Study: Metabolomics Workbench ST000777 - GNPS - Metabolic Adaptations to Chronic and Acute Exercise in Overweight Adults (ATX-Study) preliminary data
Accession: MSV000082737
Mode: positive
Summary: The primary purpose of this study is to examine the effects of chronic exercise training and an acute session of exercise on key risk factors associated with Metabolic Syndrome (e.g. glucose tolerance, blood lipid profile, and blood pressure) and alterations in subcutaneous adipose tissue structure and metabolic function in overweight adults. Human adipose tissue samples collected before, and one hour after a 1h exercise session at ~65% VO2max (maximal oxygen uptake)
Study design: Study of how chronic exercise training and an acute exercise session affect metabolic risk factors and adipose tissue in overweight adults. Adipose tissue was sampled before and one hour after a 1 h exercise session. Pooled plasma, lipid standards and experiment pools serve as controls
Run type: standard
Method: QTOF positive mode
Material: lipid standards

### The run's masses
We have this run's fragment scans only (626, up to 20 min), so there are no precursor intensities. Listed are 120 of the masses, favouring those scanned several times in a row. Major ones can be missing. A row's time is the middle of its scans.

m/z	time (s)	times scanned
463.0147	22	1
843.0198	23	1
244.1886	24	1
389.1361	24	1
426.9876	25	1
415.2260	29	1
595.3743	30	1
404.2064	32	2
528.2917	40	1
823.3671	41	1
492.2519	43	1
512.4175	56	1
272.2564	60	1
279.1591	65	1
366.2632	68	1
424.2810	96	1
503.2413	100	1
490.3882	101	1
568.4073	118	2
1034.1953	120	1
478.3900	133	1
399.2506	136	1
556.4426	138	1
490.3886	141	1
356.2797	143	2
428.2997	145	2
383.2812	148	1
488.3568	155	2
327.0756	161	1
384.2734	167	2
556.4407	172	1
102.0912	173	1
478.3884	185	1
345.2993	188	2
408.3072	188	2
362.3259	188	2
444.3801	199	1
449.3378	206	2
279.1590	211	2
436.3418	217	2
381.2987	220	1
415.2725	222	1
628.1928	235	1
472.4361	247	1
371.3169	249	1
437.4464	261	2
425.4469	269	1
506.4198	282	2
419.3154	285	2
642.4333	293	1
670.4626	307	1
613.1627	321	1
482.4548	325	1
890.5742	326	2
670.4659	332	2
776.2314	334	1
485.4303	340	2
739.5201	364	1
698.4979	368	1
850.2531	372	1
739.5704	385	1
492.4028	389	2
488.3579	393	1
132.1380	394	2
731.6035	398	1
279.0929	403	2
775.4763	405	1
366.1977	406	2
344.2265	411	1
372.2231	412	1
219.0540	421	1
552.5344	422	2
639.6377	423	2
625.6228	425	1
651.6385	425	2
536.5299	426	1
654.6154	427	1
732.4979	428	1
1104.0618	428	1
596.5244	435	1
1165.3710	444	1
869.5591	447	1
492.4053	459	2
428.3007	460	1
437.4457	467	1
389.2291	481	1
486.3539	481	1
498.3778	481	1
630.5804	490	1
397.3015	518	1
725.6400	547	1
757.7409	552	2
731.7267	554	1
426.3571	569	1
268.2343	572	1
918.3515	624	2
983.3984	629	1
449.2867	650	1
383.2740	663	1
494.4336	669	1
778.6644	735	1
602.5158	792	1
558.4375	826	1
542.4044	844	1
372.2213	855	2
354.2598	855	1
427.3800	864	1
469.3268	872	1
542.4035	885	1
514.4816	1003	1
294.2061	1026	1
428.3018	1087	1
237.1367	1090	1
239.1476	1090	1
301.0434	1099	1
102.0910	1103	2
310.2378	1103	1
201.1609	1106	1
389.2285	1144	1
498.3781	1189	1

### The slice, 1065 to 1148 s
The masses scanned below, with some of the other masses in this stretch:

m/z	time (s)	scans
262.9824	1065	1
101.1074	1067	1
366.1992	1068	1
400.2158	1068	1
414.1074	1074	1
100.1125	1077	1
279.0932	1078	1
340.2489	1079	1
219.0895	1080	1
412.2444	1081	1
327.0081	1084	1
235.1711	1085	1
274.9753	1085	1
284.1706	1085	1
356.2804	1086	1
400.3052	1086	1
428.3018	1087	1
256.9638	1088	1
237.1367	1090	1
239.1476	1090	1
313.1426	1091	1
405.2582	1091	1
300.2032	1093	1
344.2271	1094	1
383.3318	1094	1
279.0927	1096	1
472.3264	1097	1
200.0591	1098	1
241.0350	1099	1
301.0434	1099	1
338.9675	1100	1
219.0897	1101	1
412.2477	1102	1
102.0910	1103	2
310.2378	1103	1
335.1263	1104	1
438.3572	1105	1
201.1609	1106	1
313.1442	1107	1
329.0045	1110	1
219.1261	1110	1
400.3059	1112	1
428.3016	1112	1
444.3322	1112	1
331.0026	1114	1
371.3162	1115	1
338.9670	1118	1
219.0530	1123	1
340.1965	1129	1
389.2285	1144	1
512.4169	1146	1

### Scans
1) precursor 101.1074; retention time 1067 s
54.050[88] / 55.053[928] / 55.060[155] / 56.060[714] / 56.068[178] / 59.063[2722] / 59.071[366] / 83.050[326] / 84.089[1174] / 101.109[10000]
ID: Fragments with one fitting formula: 55.053 C4H7+.

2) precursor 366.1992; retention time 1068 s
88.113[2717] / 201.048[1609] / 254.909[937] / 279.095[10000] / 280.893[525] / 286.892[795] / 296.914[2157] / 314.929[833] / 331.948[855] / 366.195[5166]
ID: Ranked ion formulas (unconfirmed): C22H28N3S+, score 0.27. Fragments with one fitting formula: 88.113 C5H14N+.

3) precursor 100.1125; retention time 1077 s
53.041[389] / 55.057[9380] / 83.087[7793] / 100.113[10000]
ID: The ion is C6H14N+.

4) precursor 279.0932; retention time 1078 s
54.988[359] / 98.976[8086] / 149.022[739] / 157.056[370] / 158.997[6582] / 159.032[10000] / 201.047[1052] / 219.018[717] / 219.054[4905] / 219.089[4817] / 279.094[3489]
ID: Likely metal adduct ion. Estimated probability 0.62.

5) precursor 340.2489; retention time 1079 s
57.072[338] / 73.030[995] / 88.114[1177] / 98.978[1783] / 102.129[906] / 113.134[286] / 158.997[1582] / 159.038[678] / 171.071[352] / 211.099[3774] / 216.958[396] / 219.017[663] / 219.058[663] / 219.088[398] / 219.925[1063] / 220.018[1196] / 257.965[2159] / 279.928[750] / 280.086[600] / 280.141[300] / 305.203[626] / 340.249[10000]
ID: Fragments with one fitting formula: 102.129 C6H16N+, 73.030 C3H5O2+.

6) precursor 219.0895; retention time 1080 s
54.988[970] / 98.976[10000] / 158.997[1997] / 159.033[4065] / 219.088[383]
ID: Likely metal adduct ion. Estimated probability 0.71.

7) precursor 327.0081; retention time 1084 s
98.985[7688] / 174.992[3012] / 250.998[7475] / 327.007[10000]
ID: Ion formula probably C9H19Cl3O4P+.

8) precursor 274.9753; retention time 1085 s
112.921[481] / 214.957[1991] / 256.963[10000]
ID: Likely inorganic or metal-containing ion. Estimated probability 0.80.

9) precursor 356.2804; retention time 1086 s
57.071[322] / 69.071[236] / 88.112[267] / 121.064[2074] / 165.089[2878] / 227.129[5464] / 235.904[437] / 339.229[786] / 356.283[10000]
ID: Tentatively CC(C)(C)CC(C)(C)c1ccc(OCCOCCOCCO)cc1 (C20H34O4, [M+NH4]+). Estimated probability 0.62.
Peak formulas, by exact mass:
- 69.071: C5H9+
- 121.064: C8H9O+
- 227.129: C12H19O4+
- 356.283: C20H38NO4+ (precursor)
Structure candidates for C20H34O4 [M+NH4]+, most likely first:
- 0.62 CC(C)(C)CC(C)(C)c1ccc(OCCOCCOCCO)cc1
- 0.06 CCCCCC(C)(C)c1ccc(OCCOCCOCCO)cc1
- 0.32 something else

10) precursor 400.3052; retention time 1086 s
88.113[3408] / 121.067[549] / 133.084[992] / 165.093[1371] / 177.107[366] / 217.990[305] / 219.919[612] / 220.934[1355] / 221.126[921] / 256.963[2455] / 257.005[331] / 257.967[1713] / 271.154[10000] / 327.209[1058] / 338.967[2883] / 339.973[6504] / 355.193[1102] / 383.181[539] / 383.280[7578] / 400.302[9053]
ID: Mass differences fit NH3 to 383.280. Fragments with one fitting formula: 88.113 C5H14N+.

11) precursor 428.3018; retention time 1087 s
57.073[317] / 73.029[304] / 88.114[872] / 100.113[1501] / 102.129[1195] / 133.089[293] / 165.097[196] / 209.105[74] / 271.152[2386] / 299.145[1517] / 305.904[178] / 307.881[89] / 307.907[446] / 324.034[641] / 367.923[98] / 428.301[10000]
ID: Fragments with one fitting formula: 102.129 C6H16N+, 100.113 C6H14N+, 73.029 C3H5O2+.

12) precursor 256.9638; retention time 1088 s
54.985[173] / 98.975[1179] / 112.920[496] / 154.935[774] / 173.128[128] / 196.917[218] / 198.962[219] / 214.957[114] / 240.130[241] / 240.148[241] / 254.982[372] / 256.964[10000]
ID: Likely inorganic or metal-containing ion. Estimated probability 0.80.

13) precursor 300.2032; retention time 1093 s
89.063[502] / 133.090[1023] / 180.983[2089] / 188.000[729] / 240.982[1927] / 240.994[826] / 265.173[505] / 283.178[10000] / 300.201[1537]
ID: Mass differences fit NH3 to 283.178.

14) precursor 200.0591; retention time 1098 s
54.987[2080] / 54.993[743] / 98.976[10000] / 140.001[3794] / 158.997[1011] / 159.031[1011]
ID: Probably not a sample metabolite as such: calcium adduct ion, CaC7H14NO3+. Estimated probability 0.58.

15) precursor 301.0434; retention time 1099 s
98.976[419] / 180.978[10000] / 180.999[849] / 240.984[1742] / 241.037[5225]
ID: Likely inorganic or metal-containing ion. Estimated probability 0.80.

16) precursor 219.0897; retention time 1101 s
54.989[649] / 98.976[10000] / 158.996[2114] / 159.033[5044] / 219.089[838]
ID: Likely metal adduct ion. Estimated probability 0.71.

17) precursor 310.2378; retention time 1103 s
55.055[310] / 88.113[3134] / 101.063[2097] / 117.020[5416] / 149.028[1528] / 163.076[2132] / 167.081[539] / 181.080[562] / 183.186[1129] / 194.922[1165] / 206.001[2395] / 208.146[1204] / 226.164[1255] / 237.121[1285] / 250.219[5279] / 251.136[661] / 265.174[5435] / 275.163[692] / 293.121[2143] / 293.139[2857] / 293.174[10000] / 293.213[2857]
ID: Mass differences fit NH3 to 293.213. Fragments with one fitting formula: 88.113 C5H14N+.

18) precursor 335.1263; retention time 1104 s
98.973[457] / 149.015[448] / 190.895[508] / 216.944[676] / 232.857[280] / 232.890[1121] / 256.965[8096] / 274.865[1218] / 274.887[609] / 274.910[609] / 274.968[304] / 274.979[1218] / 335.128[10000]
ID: Ion formula probably C19H20NaO4+. Much of the strong signal is not assigned to this ion.

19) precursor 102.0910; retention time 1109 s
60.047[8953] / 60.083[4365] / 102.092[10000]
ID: Ion formula probably C5H12NO+.

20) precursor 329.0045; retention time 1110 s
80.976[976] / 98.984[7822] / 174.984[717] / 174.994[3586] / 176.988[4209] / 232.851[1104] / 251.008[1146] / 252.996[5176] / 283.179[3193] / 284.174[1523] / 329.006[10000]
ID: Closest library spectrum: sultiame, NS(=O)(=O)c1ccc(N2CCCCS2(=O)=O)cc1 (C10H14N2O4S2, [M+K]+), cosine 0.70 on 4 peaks; too weak to name it.

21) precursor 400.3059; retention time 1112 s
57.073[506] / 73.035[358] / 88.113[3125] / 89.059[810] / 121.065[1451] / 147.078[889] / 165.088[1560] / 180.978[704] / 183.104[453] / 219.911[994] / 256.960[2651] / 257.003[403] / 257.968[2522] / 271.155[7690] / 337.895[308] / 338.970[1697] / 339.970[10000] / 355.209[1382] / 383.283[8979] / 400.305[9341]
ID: Fragments with one fitting formula: 89.059 C4H9O2+, 88.113 C5H14N+.

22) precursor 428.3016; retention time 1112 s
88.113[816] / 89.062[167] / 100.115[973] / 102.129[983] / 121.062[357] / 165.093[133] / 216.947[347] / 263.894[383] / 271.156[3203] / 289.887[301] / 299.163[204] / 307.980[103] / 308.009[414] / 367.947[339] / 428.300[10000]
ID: Fragments with one fitting formula: 102.129 C6H16N+, 88.113 C5H14N+.

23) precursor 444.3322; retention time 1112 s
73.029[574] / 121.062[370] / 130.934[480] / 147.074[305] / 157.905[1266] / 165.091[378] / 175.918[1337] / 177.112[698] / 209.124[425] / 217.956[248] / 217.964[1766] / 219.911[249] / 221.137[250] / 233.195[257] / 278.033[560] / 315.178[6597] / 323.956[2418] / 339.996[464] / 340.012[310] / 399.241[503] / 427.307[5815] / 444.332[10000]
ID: Mass differences fit NH3 to 427.307. Fragments with one fitting formula: 73.029 C3H5O2+.

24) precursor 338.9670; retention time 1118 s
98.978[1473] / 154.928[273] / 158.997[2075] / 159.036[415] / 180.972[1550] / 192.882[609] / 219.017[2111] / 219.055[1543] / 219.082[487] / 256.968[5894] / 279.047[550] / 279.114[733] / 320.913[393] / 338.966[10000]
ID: Likely inorganic or metal-containing ion. Estimated probability 0.80.

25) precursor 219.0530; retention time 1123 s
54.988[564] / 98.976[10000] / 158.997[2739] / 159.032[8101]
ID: Likely metal adduct ion. Estimated probability 0.60.

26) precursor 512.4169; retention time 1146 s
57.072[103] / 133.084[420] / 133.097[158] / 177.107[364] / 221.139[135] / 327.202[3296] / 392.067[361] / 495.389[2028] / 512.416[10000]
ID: Ion C26H58NO8+, likely [M+NH4]+ of C26H54O8; structure open. Estimated probability 0.95.
Peak formulas, by exact mass:
- 221.139: C10H21O5+
- 327.202: C14H31O8+
- 495.389: C26H55O8+ (loss of NH3)
- 512.416: C26H58NO8+ (precursor)
Structure candidates for C26H54O8 [M+NH4]+, most likely first:
- 0.14 Dodecylheptaglycol, CCCCCCCCCCCCOCCOCCOCCOCCOCCOCCOCCO
- 0.07 CCCCCCCCCCC(C)OCCOCCOCCOCCOCCOCCOCCO (in silico)
- 0.06 CCCCCCCC(CCCC)OCCOCCOCCOCCOCCOCCOCCO
- 0.73 something else

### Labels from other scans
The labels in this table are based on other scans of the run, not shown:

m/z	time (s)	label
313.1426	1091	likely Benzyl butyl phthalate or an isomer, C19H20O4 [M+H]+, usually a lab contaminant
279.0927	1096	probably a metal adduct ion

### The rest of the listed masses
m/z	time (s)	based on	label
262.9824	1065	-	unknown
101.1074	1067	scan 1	unknown
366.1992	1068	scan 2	unknown
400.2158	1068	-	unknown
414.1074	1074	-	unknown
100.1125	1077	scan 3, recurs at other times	probably C6H14N+ (perhaps background, or a peak's tail)
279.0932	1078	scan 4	probably a metal adduct ion
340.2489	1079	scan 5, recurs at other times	unknown (perhaps background, or a peak's tail)
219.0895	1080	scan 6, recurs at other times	probably a metal adduct ion (perhaps background, or a peak's tail)
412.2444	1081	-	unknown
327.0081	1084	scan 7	tentatively C9H19Cl3O4P+
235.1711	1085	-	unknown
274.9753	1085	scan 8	probably an inorganic or metal-containing ion
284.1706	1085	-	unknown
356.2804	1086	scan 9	tentatively CC(C)(C)CC(C)(C)c1ccc(OCCOCCOCCO)cc1, C20H34O4 [M+NH4]+, usually a lab contaminant
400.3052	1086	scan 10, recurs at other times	unknown (perhaps background, or a peak's tail)
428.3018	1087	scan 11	unknown
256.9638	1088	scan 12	probably an inorganic or metal-containing ion
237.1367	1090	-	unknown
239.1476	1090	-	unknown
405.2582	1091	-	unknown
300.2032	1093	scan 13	unknown
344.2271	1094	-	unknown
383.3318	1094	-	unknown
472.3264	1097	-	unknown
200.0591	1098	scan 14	probably a calcium adduct ion
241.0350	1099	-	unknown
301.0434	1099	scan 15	probably an inorganic or metal-containing ion
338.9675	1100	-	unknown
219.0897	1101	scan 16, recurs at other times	probably a metal adduct ion (perhaps background, or a peak's tail)
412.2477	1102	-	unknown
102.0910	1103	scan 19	tentatively C5H12NO+
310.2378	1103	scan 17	unknown
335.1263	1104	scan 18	tentatively C19H20NaO4+ (the spectrum may be mixed)
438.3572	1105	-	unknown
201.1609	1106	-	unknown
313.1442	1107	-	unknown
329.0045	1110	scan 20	unknown
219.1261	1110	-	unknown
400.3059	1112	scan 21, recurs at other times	unknown (perhaps background, or a peak's tail)
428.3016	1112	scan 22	unknown
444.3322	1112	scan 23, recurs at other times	unknown (perhaps background, or a peak's tail)
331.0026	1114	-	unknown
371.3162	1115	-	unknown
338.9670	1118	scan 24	probably an inorganic or metal-containing ion
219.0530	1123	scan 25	probably a metal adduct ion
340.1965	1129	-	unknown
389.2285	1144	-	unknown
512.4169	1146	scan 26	probably C26H54O8 [M+NH4]+